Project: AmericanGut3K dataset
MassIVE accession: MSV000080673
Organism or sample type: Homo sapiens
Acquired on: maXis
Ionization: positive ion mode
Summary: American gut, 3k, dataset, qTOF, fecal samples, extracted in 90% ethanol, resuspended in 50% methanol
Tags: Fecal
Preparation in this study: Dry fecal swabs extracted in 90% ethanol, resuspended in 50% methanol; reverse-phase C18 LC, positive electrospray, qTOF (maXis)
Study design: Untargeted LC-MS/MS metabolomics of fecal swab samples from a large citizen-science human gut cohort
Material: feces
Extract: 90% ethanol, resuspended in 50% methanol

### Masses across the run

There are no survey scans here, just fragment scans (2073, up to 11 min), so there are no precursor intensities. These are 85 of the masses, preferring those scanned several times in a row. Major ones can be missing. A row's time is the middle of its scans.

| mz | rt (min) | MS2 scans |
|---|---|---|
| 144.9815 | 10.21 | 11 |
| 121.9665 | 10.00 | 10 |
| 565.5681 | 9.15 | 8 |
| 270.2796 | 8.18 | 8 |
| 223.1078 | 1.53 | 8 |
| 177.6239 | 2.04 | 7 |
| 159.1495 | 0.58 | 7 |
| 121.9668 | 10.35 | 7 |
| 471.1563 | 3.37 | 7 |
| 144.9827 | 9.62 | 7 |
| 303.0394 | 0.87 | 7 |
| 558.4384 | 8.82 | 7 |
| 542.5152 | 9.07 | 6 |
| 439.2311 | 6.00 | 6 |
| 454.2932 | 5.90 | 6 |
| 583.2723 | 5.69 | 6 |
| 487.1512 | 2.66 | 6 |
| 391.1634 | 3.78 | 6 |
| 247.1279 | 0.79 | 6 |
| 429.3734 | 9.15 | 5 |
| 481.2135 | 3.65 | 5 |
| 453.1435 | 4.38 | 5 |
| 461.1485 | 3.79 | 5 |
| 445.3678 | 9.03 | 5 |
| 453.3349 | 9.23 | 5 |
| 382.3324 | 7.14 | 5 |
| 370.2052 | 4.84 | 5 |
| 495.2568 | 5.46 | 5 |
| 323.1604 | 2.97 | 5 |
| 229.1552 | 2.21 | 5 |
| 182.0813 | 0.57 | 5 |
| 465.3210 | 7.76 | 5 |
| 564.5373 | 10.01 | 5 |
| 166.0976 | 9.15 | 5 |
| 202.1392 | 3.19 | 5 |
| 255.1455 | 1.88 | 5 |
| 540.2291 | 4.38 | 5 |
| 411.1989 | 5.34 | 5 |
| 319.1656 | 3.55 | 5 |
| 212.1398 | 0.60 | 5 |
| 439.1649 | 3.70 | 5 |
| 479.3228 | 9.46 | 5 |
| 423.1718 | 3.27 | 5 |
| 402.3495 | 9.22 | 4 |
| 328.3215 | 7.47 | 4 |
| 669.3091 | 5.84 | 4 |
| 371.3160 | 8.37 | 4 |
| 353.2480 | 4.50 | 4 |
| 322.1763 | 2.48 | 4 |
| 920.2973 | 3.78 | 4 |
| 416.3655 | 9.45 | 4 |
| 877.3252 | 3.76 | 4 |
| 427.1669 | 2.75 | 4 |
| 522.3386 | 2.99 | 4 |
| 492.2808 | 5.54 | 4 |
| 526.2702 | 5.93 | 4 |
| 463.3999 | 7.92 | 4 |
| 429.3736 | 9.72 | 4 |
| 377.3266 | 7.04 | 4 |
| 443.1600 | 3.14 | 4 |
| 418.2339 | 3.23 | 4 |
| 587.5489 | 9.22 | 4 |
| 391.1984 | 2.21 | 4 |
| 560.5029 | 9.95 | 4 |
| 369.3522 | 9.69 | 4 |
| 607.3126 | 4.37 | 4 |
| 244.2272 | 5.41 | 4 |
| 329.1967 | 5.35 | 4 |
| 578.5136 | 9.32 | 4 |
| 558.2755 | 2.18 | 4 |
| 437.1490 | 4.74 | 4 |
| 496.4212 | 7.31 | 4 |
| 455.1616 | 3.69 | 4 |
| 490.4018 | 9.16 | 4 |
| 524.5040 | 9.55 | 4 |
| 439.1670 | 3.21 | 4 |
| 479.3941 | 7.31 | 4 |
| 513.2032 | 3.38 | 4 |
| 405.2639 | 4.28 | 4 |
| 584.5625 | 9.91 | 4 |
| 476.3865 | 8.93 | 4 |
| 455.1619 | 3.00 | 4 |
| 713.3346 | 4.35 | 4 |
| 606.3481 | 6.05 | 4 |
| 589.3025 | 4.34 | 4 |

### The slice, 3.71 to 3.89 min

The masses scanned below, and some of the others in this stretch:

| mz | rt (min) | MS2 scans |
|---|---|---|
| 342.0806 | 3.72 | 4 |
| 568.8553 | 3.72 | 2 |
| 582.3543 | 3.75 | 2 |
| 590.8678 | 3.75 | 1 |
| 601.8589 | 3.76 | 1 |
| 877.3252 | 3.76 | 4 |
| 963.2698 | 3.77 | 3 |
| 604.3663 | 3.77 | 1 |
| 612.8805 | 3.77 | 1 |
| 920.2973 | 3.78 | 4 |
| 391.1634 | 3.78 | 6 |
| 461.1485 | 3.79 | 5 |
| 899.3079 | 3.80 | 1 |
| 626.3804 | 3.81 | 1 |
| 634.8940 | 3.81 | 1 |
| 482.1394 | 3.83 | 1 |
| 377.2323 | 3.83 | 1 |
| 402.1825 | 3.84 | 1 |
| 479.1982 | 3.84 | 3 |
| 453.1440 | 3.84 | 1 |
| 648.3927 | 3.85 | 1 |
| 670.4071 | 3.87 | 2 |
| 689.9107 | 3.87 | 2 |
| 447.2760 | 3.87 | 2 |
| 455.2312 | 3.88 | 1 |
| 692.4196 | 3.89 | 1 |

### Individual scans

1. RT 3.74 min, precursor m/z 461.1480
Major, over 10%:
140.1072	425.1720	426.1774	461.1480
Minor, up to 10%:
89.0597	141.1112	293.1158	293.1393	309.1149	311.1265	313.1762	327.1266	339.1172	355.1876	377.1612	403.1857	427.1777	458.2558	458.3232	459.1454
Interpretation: Losses from the precursor: HCl to 425.1720. Likely formula C18H31ClN2O6S ([M+Na]+, ion C18H31ClN2NaO6S+). (p = 0.77).
Ranked candidates for C18H31ClN2O6S [M+Na]+: CSC1OC(C(NC(=O)C2CC(CC(C)=O)CN2C)C(C)Cl)C(O)C(O)C1O (in silico) 0.05 | CSC1OC(C(NC(=O)C2CC(=CCCO)CN2C)C(C)Cl)C(O)C(O)C1O (in silico) 0.05 | CSC1OC(C(NC(=O)C2NCC3CCCCOC32)C(C)Cl)C(O)C(O)C1O 0.03 | not listed 0.87

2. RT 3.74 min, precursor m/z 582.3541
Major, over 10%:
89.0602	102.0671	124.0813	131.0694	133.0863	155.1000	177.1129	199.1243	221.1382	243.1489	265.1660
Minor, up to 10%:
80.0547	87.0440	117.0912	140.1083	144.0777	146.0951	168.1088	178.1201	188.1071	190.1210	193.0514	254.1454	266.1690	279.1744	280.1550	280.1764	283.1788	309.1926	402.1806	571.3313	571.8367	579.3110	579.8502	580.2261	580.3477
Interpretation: Fragments with one fitting formula: 133.0863 C6H13O3+, 117.0912 C6H13O2+, 89.0602 C4H9O2+, 87.0440 C4H7O2+.

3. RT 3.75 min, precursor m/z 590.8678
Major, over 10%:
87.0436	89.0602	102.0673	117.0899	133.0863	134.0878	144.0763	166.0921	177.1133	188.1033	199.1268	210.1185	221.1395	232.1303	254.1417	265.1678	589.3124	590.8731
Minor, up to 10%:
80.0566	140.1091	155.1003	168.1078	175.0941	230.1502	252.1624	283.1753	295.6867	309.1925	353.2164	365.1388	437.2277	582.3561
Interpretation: Fragments with one fitting formula: 144.0763 C5H10N3O2+, 133.0863 C6H13O3+, 89.0602 C4H9O2+, 87.0436 C4H7O2+.

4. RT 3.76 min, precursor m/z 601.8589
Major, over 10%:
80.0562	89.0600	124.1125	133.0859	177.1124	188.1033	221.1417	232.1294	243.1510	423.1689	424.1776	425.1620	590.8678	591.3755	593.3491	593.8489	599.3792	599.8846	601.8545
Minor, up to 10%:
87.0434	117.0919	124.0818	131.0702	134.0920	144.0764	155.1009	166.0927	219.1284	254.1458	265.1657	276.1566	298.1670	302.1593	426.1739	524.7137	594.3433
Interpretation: Fragments with one fitting formula: 144.0764 C5H10N3O2+, 124.1125 C8H14N+, 117.0919 C6H13O2+, 89.0600 C4H9O2+, 87.0434 C4H7O2+.

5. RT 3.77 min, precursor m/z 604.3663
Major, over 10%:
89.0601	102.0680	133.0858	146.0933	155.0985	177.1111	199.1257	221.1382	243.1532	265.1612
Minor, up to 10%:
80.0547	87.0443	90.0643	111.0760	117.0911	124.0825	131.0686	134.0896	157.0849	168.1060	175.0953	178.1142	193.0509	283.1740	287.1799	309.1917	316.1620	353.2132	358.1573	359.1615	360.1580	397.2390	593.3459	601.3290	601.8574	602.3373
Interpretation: Ion formula probably C30H54NO11+. This scan alone may not settle the call. (p = 0.81)

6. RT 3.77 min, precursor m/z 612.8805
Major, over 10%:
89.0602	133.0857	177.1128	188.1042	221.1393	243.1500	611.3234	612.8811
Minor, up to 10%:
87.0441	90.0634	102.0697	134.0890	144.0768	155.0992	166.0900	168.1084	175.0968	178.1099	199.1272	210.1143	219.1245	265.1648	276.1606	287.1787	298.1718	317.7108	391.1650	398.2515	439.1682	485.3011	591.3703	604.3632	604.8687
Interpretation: Fragments with one fitting formula: 144.0768 C5H10N3O2+, 89.0602 C4H9O2+.

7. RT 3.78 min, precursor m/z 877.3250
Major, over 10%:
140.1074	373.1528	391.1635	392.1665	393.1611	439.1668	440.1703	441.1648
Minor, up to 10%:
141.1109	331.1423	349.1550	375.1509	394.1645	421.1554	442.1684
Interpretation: Appears at about the same time as scan 1, and together they fit one molecule, C18H31ClN2O6S, as [M+Na]+ there and [2M+H]+ here. The ion is then C36H63Cl2N4O12S2+.

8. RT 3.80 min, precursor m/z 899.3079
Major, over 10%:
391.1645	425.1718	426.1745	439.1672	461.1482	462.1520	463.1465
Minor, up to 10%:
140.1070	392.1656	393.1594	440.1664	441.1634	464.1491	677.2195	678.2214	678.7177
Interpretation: Elutes with scan 1, and together they fit one molecule, C18H31ClN2O6S, as [M+Na]+ there and [2M+Na]+ here. So this ion is probably C36H62Cl2N4NaO12S2+.

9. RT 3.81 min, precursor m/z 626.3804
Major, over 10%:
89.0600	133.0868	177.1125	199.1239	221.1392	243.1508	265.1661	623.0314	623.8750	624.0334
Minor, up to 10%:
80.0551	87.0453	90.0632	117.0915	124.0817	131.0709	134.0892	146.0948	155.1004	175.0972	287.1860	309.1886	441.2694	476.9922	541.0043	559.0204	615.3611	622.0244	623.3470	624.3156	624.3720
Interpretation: Fragments with one fitting formula: 133.0868 C6H13O3+, 131.0709 C6H11O3+, 89.0600 C4H9O2+.

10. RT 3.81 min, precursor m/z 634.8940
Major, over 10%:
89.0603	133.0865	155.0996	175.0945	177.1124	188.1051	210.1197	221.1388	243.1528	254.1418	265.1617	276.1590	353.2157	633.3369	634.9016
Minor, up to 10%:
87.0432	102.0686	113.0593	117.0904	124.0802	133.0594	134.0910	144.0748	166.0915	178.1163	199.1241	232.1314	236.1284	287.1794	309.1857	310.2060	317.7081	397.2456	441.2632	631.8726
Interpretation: Fragments with one fitting formula: 133.0865 C6H13O3+, 89.0603 C4H9O2+.

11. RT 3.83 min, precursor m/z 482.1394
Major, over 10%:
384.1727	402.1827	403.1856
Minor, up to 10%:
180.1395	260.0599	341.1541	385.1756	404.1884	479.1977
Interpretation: Losses from the precursor: SO3 to 402.1827. Likely formula C21H24FN3O7S ([M+H]+, ion C21H25FN3O7S+). (p = 0.88).
Ranked candidates for C21H24FN3O7S [M+H]+: COc1c(N2CC3CCCN(S(=O)(=O)O)C3C2)c(F)cc2c(=O)c(C(=O)O)cn(C3CC3)c12 0.50 | COc1c(N2CC3CCCNC3C2)c(F)cc2c(=O)c(C(=O)OS(=O)(=O)O)cn(C3CC3)c12 0.17 | not listed 0.33

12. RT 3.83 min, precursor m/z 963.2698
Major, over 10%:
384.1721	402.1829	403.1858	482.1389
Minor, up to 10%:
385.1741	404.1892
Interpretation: Elutes with scan 11, and the two masses fit one molecule, C21H24FN3O7S, as [M+H]+ there and [2M+H]+ here. So this ion is probably C42H49F2N6O14S2+.

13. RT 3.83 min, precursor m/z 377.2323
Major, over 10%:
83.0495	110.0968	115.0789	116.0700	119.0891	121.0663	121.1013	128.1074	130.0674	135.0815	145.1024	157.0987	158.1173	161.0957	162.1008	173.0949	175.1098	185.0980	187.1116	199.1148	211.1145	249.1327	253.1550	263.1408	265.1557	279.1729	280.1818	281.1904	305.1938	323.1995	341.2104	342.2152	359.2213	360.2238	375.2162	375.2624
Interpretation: Losses from the precursor: H2O to 359.2213, 2 H2O to 341.2104. Likely formula C22H32O5 ([M+H]+, ion C22H33O5+).

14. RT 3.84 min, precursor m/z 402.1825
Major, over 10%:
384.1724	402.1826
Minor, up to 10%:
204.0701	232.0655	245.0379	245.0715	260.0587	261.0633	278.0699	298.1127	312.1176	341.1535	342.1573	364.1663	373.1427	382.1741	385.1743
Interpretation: Formula C21H24FN3O4, ion [M+H]+. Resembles moxifloxacin (c12cc(F)c(N3CC4CCCNC4C3)c(OC)c1n(C1CC1)cc(C(=O)O)c2=O) but not peak for peak; possibly an isomer.

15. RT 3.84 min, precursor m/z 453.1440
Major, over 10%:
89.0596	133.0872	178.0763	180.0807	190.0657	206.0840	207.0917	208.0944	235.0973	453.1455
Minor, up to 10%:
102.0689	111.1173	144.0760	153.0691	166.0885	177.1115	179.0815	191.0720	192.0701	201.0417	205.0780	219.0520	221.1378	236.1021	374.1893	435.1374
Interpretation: Likely formula C22H21ClN6O3 ([M+H]+, ion C22H22ClN6O3+). (p = 0.90).
Ranked candidates for C22H21ClN6O3 [M+H]+: CC(O)CCc1nc(Cl)c(C(=O)O)n1Cc1ccc(-c2ccccc2-c2nn[nH]n2)cc1 (in silico) 0.09 | CCCC(O)c1nc(Cl)c(C(=O)O)n1Cc1ccc(-c2ccccc2-c2nn[nH]n2)cc1 (in silico) 0.03 | not listed 0.88

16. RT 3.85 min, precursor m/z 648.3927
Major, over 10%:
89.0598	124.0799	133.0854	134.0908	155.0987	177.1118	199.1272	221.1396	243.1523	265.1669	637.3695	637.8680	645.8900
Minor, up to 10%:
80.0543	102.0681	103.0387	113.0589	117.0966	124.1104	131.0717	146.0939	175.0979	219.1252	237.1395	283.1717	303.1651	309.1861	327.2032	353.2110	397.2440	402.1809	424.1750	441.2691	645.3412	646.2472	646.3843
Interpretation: Ion formula probably C32H58NO12+. This scan alone may not settle the call. (p = 0.80)

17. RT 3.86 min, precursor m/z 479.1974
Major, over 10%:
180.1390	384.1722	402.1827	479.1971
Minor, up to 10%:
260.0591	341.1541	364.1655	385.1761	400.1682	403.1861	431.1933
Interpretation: Likely formula C21H35ClN2O6S ([M+H]+, ion C21H36ClN2O6S+). (p = 0.81) Likely class: Carboxylic acids and derivatives. This scan alone may not settle the call.

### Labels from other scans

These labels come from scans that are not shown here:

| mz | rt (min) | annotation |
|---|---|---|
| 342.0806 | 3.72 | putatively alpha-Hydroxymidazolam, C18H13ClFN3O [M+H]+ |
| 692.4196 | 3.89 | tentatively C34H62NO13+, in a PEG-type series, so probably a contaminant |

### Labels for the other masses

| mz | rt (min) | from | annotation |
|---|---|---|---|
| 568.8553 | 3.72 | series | likely an ethoxylated polymer, in a series 44.026 Da apart in neutral mass |
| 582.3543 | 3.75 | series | likely an ethoxylated polymer, in a series 44.026 Da apart in neutral mass |
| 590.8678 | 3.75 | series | likely an ethoxylated polymer, in a series 44.026 Da apart in neutral mass |
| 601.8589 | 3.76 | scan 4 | no label |
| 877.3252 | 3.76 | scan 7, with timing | probably [2M+H]+ of the molecule that gives 461.1485 (C18H31ClN2O6S) |
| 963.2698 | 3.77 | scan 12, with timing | probably [2M+H]+ of the molecule that gives 482.1394 (C21H24FN3O7S) |
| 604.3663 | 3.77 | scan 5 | tentatively C30H54NO11+, in a PEG-type series, so probably a contaminant |
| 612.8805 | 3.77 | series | likely an ethoxylated polymer, in a series 44.026 Da apart in neutral mass |
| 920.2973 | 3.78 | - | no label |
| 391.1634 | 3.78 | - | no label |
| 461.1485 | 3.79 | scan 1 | probably C18H31ClN2O6S [M+Na]+ |
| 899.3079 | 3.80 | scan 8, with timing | probably [2M+Na]+ of the molecule that gives 461.1485 (C18H31ClN2O6S) |
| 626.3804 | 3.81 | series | likely an ethoxylated polymer, in a series 44.026 Da apart in neutral mass |
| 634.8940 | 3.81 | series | likely an ethoxylated polymer, in a series 44.026 Da apart in neutral mass |
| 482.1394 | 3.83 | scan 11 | probably C21H24FN3O7S [M+H]+ |
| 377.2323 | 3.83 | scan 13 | probably C22H32O5 [M+H]+ |
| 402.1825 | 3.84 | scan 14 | tentatively moxifloxacin or an isomer, C21H24FN3O4 [M+H]+ |
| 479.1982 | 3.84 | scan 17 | probably C21H35ClN2O6S [M+H]+ |
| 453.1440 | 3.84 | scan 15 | probably C22H21ClN6O3 [M+H]+ |
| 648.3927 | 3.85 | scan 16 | tentatively C32H58NO12+, in a PEG-type series, so probably a contaminant |
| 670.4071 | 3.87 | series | likely an ethoxylated polymer, in a series 44.026 Da apart in neutral mass |
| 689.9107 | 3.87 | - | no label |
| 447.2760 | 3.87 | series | likely an ethoxylated polymer, in a series 44.026 Da apart in neutral mass |
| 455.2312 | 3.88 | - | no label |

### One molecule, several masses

- At 3.79 min, 3 masses probably come from one molecule, C18H31ClN2O6S: 461.1485 [M+Na]+, 877.3252 [2M+H]+ and 899.3079 [2M+Na]+.
- At 3.83 min, 2 masses probably come from one molecule, C21H24FN3O7S: 482.1394 [M+H]+ and 963.2698 [2M+H]+.